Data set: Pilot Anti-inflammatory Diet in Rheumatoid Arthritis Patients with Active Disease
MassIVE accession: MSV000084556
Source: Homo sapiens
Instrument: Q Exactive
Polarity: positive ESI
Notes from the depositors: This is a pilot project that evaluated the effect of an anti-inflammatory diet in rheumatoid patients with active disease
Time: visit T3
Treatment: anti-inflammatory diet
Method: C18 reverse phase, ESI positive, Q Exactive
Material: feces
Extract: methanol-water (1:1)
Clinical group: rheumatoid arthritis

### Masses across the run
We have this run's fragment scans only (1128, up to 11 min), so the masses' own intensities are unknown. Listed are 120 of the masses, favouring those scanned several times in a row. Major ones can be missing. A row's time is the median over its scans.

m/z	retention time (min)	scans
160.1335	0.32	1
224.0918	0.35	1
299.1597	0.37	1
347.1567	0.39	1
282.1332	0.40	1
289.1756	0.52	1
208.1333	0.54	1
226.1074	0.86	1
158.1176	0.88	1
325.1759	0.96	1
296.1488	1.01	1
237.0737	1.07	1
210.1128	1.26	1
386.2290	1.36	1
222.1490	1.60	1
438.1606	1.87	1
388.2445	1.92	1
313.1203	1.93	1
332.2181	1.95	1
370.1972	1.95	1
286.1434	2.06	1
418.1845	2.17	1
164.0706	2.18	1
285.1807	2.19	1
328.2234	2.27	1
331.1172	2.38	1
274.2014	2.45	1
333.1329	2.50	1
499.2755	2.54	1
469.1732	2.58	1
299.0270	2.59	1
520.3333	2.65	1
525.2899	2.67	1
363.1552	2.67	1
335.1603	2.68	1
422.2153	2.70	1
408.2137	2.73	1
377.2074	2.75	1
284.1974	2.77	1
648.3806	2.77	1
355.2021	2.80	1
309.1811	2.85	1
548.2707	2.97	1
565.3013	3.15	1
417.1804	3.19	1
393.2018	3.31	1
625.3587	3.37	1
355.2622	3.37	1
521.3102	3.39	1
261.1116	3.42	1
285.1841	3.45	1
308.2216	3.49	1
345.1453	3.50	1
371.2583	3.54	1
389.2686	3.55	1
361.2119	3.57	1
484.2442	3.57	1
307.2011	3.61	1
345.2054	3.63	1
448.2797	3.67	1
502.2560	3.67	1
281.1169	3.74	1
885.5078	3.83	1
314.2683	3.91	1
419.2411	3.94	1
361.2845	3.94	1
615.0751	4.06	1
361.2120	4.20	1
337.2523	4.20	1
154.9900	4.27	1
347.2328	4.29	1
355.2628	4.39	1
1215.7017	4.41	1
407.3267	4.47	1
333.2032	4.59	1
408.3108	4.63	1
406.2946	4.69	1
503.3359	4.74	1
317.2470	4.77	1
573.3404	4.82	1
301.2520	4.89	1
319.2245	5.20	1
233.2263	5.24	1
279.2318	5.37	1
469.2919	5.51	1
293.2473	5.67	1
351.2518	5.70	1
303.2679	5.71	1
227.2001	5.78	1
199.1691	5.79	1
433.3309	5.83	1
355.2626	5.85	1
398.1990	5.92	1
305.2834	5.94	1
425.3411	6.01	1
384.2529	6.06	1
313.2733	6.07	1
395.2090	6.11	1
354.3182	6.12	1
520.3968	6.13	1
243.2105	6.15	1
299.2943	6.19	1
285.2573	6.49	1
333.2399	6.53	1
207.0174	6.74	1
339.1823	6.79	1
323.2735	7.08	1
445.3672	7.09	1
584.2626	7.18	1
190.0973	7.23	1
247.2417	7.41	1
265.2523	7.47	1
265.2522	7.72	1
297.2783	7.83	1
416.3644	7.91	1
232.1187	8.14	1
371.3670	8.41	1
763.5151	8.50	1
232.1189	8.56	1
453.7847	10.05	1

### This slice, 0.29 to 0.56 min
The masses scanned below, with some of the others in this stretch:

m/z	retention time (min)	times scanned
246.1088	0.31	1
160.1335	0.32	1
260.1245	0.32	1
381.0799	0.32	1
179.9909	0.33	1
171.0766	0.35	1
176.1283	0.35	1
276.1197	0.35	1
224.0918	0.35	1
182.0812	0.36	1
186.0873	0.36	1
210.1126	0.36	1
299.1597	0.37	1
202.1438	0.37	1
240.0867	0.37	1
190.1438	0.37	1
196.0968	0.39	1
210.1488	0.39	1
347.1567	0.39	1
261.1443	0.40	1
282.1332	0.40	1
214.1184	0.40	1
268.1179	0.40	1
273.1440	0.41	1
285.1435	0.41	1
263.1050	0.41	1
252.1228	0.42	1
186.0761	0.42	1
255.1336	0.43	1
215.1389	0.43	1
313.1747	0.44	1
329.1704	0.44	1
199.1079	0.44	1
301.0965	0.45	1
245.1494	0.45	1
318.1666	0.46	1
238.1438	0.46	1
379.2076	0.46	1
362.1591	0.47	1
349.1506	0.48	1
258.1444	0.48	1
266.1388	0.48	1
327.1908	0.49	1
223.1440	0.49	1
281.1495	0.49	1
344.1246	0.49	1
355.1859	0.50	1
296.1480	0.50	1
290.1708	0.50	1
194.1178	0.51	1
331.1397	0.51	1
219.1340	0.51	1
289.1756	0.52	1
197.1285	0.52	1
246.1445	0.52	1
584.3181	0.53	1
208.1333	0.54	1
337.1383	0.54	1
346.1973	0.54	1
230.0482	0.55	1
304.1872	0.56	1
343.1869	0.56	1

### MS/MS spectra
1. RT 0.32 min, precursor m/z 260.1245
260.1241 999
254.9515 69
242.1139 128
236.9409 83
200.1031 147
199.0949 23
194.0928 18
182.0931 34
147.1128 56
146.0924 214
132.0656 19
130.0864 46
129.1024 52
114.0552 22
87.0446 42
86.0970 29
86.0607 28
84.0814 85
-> Ion formula C10H18N3O5+; adduct and structure open.

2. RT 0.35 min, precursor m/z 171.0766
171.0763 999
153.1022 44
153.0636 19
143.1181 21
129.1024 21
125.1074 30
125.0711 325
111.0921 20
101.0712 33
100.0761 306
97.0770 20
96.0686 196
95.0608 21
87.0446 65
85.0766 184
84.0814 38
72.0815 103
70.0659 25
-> Likely formula C7H10N2O3 ([M+H]+, ion C7H11N2O3+).
Structure candidates for C7H10N2O3 [M+H]+, most likely first: 41% 1-methyl-5-imidazolelactic acid, Cn1cncc1CC(O)C(=O)O | 59% not listed

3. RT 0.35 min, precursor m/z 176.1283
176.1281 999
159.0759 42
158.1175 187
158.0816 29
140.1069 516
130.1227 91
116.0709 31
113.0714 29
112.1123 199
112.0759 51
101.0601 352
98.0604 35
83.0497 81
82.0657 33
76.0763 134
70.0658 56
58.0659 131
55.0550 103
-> Peaks explained: 158.1175 C8H16NO2+, 140.1069 C8H14NO+, 112.1123 C7H14N+, 101.0601 C5H9O2+. Likely formula C8H17NO3 ([M+H]+, ion C8H18NO3+).
Structure candidates for C8H17NO3 [M+H]+, most likely first: 33% 5-(2-hydroxypropylamino)pentanoic acid, CC(O)CNCCCCC(=O)O | 6% 5-(1-hydroxypropan-2-ylamino)pentanoic acid, CC(CO)NCCCCC(=O)O | 61% not listed

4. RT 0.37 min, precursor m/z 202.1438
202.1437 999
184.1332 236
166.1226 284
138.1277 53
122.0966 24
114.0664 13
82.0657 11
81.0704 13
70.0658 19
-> Peaks explained: 184.1332 C10H18NO2+, 166.1226 C10H16NO+, 138.1277 C9H16N+. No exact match. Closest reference: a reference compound, CC(O)CNCCCCCC(=O)O ([M+H]+ 190.1438), shifted by +12.0000 (+C). Ion C10H20NO3+, neutral C10H19NO3.

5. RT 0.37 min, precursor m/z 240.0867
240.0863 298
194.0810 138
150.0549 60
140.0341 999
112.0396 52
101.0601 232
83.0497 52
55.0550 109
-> Fragment formulas: 194.0810 C10H12NO3+, 140.0341 C6H6NO3+, 101.0601 C5H9O2+. Likely formula C11H13NO5 ([M+H]+, ion C11H14NO5+). Likely class: Pyridines and derivatives.

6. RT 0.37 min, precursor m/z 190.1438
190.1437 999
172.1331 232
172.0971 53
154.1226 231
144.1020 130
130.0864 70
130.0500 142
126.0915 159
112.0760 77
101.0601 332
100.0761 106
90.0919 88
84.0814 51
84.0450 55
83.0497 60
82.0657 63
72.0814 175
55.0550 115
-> Likely formula C9H19NO3 ([M+H]+, ion C9H20NO3+).
Structure candidates for C9H19NO3 [M+H]+, most likely first: 8% CC(O)C(C)NCCCCC(=O)O (in silico) | 7% 5-(4-hydroxybutylamino)pentanoic acid, O=C(O)CCCCNCCCCO | 85% not listed

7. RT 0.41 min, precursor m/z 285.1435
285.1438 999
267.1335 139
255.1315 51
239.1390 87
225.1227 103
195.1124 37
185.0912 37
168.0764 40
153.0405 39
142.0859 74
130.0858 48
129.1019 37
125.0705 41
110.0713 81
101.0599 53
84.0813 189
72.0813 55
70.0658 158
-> Best ion formula, uncertain: C13H21N2O5+.

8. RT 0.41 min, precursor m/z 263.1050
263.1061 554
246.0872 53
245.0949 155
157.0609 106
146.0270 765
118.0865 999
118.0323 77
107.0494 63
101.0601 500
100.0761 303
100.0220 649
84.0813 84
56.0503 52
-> Candidate ion formulas, none certain: C10H19N2O4S+, score 0.75. Top candidate: [M+H]+ of C10H18N2O4S. Losses from the precursor: H2O to 245.0949. Fragments with one fitting formula: 157.0609 C6H9N2O3+, 118.0865 C5H12NO2+, 101.0601 C5H9O2+, 100.0761 C5H10NO+, 84.0813 C5H10N+.

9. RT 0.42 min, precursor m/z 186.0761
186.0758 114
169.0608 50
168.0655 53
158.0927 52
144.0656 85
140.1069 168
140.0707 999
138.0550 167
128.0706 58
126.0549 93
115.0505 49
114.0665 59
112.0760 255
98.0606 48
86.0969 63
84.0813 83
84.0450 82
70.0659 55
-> Ion formula C8H12NO4+; adduct and structure open.

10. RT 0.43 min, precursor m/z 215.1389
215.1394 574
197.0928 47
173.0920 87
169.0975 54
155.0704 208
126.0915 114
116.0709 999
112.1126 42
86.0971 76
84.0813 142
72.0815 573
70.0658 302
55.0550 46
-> Ion formula C10H19N2O3+; adduct and structure open.

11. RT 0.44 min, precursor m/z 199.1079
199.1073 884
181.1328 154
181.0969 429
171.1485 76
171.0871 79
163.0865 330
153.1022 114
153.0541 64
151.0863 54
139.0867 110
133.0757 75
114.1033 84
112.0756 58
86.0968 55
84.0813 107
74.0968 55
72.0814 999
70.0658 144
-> Ion formula C9H15N2O3+; adduct and structure open.

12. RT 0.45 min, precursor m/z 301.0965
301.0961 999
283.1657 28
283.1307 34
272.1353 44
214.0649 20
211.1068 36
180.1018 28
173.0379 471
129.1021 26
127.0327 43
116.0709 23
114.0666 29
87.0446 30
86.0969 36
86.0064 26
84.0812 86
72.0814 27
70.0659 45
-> Candidate ion formulas, none certain: C11H17N4O4S+, score 0.74. Top candidate: [M+H]+ of C11H16N4O4S. Under C11H17N4O4S+: assigned product ions: 173.0379 C6H9N2O2S+, 127.0327 C5H7N2S+, 87.0446 C4H7O2+, 86.0969 C5H12N+, 84.0812 C5H10N+, 70.0659 C4H8N+.

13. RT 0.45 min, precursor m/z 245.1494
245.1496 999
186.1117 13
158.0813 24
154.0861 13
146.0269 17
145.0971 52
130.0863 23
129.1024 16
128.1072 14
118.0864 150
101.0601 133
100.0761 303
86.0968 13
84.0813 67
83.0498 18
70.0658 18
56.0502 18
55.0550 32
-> Ion formula C11H21N2O4+; adduct and structure open.

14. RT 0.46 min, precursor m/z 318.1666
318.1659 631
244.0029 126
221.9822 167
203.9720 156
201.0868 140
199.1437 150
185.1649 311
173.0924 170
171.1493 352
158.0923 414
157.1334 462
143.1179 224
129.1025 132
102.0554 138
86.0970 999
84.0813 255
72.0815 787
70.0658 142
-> Likely formula C13H23N3O6 ([M+H]+, ion C13H24N3O6+).
Structure candidates for C13H23N3O6 [M+H]+, most likely first: 8% Ala-Val-Glu, CC(N)C(=O)NC(C(=O)NC(CCC(=O)O)C(=O)O)C(C)C | 7% Val-Ala-Glu, CC(NC(=O)C(N)C(C)C)C(=O)NC(CCC(=O)O)C(=O)O | 3% Gly-Ile-Glu, CCC(C)C(NC(=O)CN)C(=O)NC(CCC(=O)O)C(=O)O | 82% not listed

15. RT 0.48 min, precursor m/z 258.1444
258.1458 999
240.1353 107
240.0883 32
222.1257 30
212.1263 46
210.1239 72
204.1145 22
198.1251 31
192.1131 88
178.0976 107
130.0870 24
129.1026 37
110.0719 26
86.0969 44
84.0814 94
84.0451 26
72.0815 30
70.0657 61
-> Fragments: 240.1353 C11H18N3O3+, 178.0976 C9H12N3O+, 84.0814 C5H10N+. Best ion formula, uncertain: C11H20N3O4+.
Structure candidates, most likely first: 5% PyroGlu-Lys, NCCCCC(NC(=O)C1CCC(=O)N1)C(=O)O as [M+H]+ | 5% lysylglutamic acid, NCCCCC(N)C(=O)NC(CCC(=O)O)C(=O)O as [M+H-H2O]+ | 90% not listed

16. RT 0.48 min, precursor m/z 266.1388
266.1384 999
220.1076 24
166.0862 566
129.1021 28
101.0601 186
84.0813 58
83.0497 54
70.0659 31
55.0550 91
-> Ion formula C14H20NO4+; adduct and structure open.

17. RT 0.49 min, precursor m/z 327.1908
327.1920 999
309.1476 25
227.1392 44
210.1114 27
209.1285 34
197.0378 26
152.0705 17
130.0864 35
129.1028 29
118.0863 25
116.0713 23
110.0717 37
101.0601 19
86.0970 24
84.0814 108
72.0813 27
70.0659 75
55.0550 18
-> Best ion formula, uncertain: C16H27N2O5+. This ion alone may not settle the call.

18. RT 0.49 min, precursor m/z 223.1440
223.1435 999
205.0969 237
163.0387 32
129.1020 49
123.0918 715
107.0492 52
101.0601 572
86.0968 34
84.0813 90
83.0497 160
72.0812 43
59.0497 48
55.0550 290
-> Best ion formula, uncertain: C12H19N2O2+.

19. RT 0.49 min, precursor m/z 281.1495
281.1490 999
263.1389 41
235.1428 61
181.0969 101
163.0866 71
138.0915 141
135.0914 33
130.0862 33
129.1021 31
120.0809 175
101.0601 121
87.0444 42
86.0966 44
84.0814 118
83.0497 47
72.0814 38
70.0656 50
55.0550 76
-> Likely formula C14H20N2O4 ([M+H]+, ion C14H21N2O4+). Likely class: Carboxylic acids and derivatives. A better scan would help confirm this.
Structure candidates for C14H20N2O4 [M+H]+, most likely first: 14% Val-Tyr, CC(C)C(N)C(=O)NC(Cc1ccc(O)cc1)C(=O)O | 4% Tyrosyl-Valine, CC(C)C(NC(=O)C(N)Cc1ccc(O)cc1)C(=O)O | 82% not listed

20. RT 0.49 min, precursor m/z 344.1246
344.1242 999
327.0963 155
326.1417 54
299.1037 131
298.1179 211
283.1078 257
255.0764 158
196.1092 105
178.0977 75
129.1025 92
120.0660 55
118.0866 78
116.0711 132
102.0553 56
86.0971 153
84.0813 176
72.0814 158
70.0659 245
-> Best ion formula, uncertain: C17H18N3O5+.

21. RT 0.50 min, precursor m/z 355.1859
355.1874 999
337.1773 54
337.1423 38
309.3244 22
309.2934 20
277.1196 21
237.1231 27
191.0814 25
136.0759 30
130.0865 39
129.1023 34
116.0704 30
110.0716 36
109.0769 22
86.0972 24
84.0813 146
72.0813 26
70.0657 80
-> Assigned ions: 84.0813 C5H10N+, 70.0657 C4H8N+. Formula only (level 4): C17H26N2O6, [M+H]+.

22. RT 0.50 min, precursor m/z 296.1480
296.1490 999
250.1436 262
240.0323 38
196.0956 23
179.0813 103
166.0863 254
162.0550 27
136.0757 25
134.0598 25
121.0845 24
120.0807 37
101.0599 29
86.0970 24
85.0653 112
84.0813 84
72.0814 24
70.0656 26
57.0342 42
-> Candidate ion formulas, none certain: C15H22NO5+, score 0.50. Losses from the precursor: CH2O2 to 250.1436. Fragments with one fitting formula: 120.0807 C8H10N+, 101.0599 C5H9O2+, 85.0653 C5H9O+, 84.0813 C5H10N+, 57.0342 C3H5O+.

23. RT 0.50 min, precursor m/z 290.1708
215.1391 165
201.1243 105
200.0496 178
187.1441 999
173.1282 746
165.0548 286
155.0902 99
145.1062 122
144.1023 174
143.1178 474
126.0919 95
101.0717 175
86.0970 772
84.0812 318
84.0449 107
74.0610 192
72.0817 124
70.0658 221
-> Likely formula C12H23N3O5 ([M+H]+, ion C12H24N3O5+).
Structure candidates for C12H23N3O5 [M+H]+, most likely first: 16% Leu-Ser-Ala, CC(C)CC(N)C(=O)NC(CO)C(=O)NC(C)C(=O)O | 5% Ile-Ser-Ala, CCC(C)C(N)C(=O)NC(CO)C(=O)NC(C)C(=O)O | 79% not listed

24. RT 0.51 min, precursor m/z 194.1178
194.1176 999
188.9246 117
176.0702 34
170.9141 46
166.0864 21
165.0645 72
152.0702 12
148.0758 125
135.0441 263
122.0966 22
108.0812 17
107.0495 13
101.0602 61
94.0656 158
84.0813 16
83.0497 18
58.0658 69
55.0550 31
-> Best ion formula, uncertain: C11H16NO2+. A better scan would help confirm this.

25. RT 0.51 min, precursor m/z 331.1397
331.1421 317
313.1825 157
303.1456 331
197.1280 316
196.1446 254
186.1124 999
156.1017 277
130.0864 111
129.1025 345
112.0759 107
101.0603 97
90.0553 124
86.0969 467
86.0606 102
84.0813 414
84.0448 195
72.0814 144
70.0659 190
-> Candidate ion formulas, none certain: C16H19N4O4+, score 0.51. Top candidate: [M+H]+ of C16H18N4O4. Losses from the precursor: CO to 303.1456. Fragments with one fitting formula: 156.1017 C8H14NO2+, 129.1025 C6H13N2O+, 86.0969 C5H12N+, 84.0813 C5H10N+, 84.0448 C4H6NO+.

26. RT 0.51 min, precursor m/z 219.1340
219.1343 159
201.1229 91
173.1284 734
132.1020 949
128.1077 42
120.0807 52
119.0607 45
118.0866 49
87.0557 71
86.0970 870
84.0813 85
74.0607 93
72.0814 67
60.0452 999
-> Neutral losses: CH2O2 (formic acid (or H2O + CO)) to 173.1284, C3H5NO2 (a serine residue) to 132.1020. Characteristic ions: 86.0970 leucine/isoleucine immonium. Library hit: Serylleucine; C9H18N2O4; [M+H]+; CC(C)CC(NC(=O)C(N)CO)C(=O)O. The spectrum does not separate it from Ser-Ile (CCC(C)C(NC(=O)C(N)CO)C(=O)O).

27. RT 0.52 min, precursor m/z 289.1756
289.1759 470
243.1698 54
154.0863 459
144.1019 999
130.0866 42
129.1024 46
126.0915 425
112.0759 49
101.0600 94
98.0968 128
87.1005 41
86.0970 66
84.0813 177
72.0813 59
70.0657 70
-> Likely formula C13H24N2O5 ([M+H]+, ion C13H25N2O5+). Likely class: Carboxylic acids and derivatives.

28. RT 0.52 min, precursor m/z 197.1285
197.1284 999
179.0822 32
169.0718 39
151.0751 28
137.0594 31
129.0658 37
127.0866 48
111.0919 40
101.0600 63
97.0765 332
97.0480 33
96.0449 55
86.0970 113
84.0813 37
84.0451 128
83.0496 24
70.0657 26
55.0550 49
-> Assigned ions: 97.0765 C5H9N2+, 86.0970 C5H12N+, 84.0451 C4H6NO+. Best ion formula, uncertain: C10H17N2O2+. May be an in-source fragment.

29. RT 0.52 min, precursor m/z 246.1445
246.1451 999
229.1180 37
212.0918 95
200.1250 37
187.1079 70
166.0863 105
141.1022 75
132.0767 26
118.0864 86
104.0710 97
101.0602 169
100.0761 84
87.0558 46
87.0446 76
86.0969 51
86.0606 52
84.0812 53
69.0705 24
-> Assigned product ions: 166.0863 C9H12NO2+, 104.0710 C4H10NO2+, 101.0602 C5H9O2+. Likely formula C10H19N3O4 ([M+H]+, ion C10H20N3O4+). Likely class: Carboxylic acids and derivatives.
Structure candidates for C10H19N3O4 [M+H]+, most likely first: 6% Asparaginyl-Isoleucine, CCC(C)C(NC(=O)C(N)CC(N)=O)C(=O)O | 5% Asn-Leu, CC(C)CC(NC(=O)C(N)CC(N)=O)C(=O)O | 89% not listed

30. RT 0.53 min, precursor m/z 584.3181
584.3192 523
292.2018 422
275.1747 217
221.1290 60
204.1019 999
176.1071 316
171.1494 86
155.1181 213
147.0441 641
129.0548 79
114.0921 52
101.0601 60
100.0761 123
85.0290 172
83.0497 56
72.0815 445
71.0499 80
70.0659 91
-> Fragments with one fitting formula: 171.1494 C9H19N2O+, 155.1181 C8H15N2O+, 100.0761 C5H10NO+, 85.0290 C4H5O2+, 72.0815 C4H10N+.

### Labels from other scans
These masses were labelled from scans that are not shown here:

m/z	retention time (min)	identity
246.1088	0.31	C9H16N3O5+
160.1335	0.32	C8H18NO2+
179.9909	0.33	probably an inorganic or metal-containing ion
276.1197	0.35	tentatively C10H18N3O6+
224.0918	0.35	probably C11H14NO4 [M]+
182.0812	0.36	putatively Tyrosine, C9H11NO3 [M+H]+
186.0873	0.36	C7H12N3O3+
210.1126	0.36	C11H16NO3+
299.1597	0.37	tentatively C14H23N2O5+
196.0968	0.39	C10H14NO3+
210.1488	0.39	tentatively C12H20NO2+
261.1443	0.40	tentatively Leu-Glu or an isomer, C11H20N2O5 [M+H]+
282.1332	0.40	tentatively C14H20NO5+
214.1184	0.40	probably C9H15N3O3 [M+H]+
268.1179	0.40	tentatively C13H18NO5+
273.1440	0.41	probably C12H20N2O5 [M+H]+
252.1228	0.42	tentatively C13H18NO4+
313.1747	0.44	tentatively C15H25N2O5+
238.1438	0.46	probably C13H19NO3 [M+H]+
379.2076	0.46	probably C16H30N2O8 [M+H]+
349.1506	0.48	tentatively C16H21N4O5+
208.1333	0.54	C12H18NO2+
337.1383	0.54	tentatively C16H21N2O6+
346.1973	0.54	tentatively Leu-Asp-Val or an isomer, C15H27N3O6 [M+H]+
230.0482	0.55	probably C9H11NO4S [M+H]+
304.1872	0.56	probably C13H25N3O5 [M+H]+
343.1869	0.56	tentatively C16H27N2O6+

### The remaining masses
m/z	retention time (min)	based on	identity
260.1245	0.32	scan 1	C10H18N3O5+
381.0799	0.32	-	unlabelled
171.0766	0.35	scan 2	probably C7H10N2O3 [M+H]+
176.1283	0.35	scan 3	probably C8H17NO3 [M+H]+
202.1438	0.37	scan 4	probably C10H19NO3 [M+H]+
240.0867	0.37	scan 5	probably C11H13NO5 [M+H]+
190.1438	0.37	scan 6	probably C9H19NO3 [M+H]+
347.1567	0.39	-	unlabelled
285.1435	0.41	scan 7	tentatively C13H21N2O5+
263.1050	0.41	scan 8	unlabelled
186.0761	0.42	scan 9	C8H12NO4+
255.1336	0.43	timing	probably [M+H-H2O]+ of the molecule that gives 273.1440 (C12H20N2O5)
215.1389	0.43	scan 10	C10H19N2O3+
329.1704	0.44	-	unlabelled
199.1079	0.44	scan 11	C9H15N2O3+
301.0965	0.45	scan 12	unlabelled
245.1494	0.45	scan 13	C11H21N2O4+
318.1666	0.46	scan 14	probably C13H23N3O6 [M+H]+
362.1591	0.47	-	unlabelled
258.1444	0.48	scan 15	tentatively C11H20N3O4+
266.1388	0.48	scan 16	C14H20NO4+
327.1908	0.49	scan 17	tentatively C16H27N2O5+
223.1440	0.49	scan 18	tentatively C12H19N2O2+
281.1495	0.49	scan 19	probably C14H20N2O4 [M+H]+
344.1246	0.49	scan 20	tentatively C17H18N3O5+
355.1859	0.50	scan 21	probably C17H26N2O6 [M+H]+
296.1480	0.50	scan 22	unlabelled
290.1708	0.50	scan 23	probably C12H23N3O5 [M+H]+
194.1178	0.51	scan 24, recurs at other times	tentatively C11H16NO2+ (perhaps background, or a peak's tail)
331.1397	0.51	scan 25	unlabelled
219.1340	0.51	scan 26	putatively Serylleucine or an isomer, C9H18N2O4 [M+H]+
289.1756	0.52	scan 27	probably C13H24N2O5 [M+H]+
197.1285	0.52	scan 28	tentatively C10H17N2O2+
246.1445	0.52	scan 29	probably C10H19N3O4 [M+H]+
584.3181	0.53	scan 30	unlabelled

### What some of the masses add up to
- At 0.41 min, 2 masses probably come from one molecule, C12H20N2O5: 273.1440 [M+H]+ and 255.1336 [M+H-H2O]+.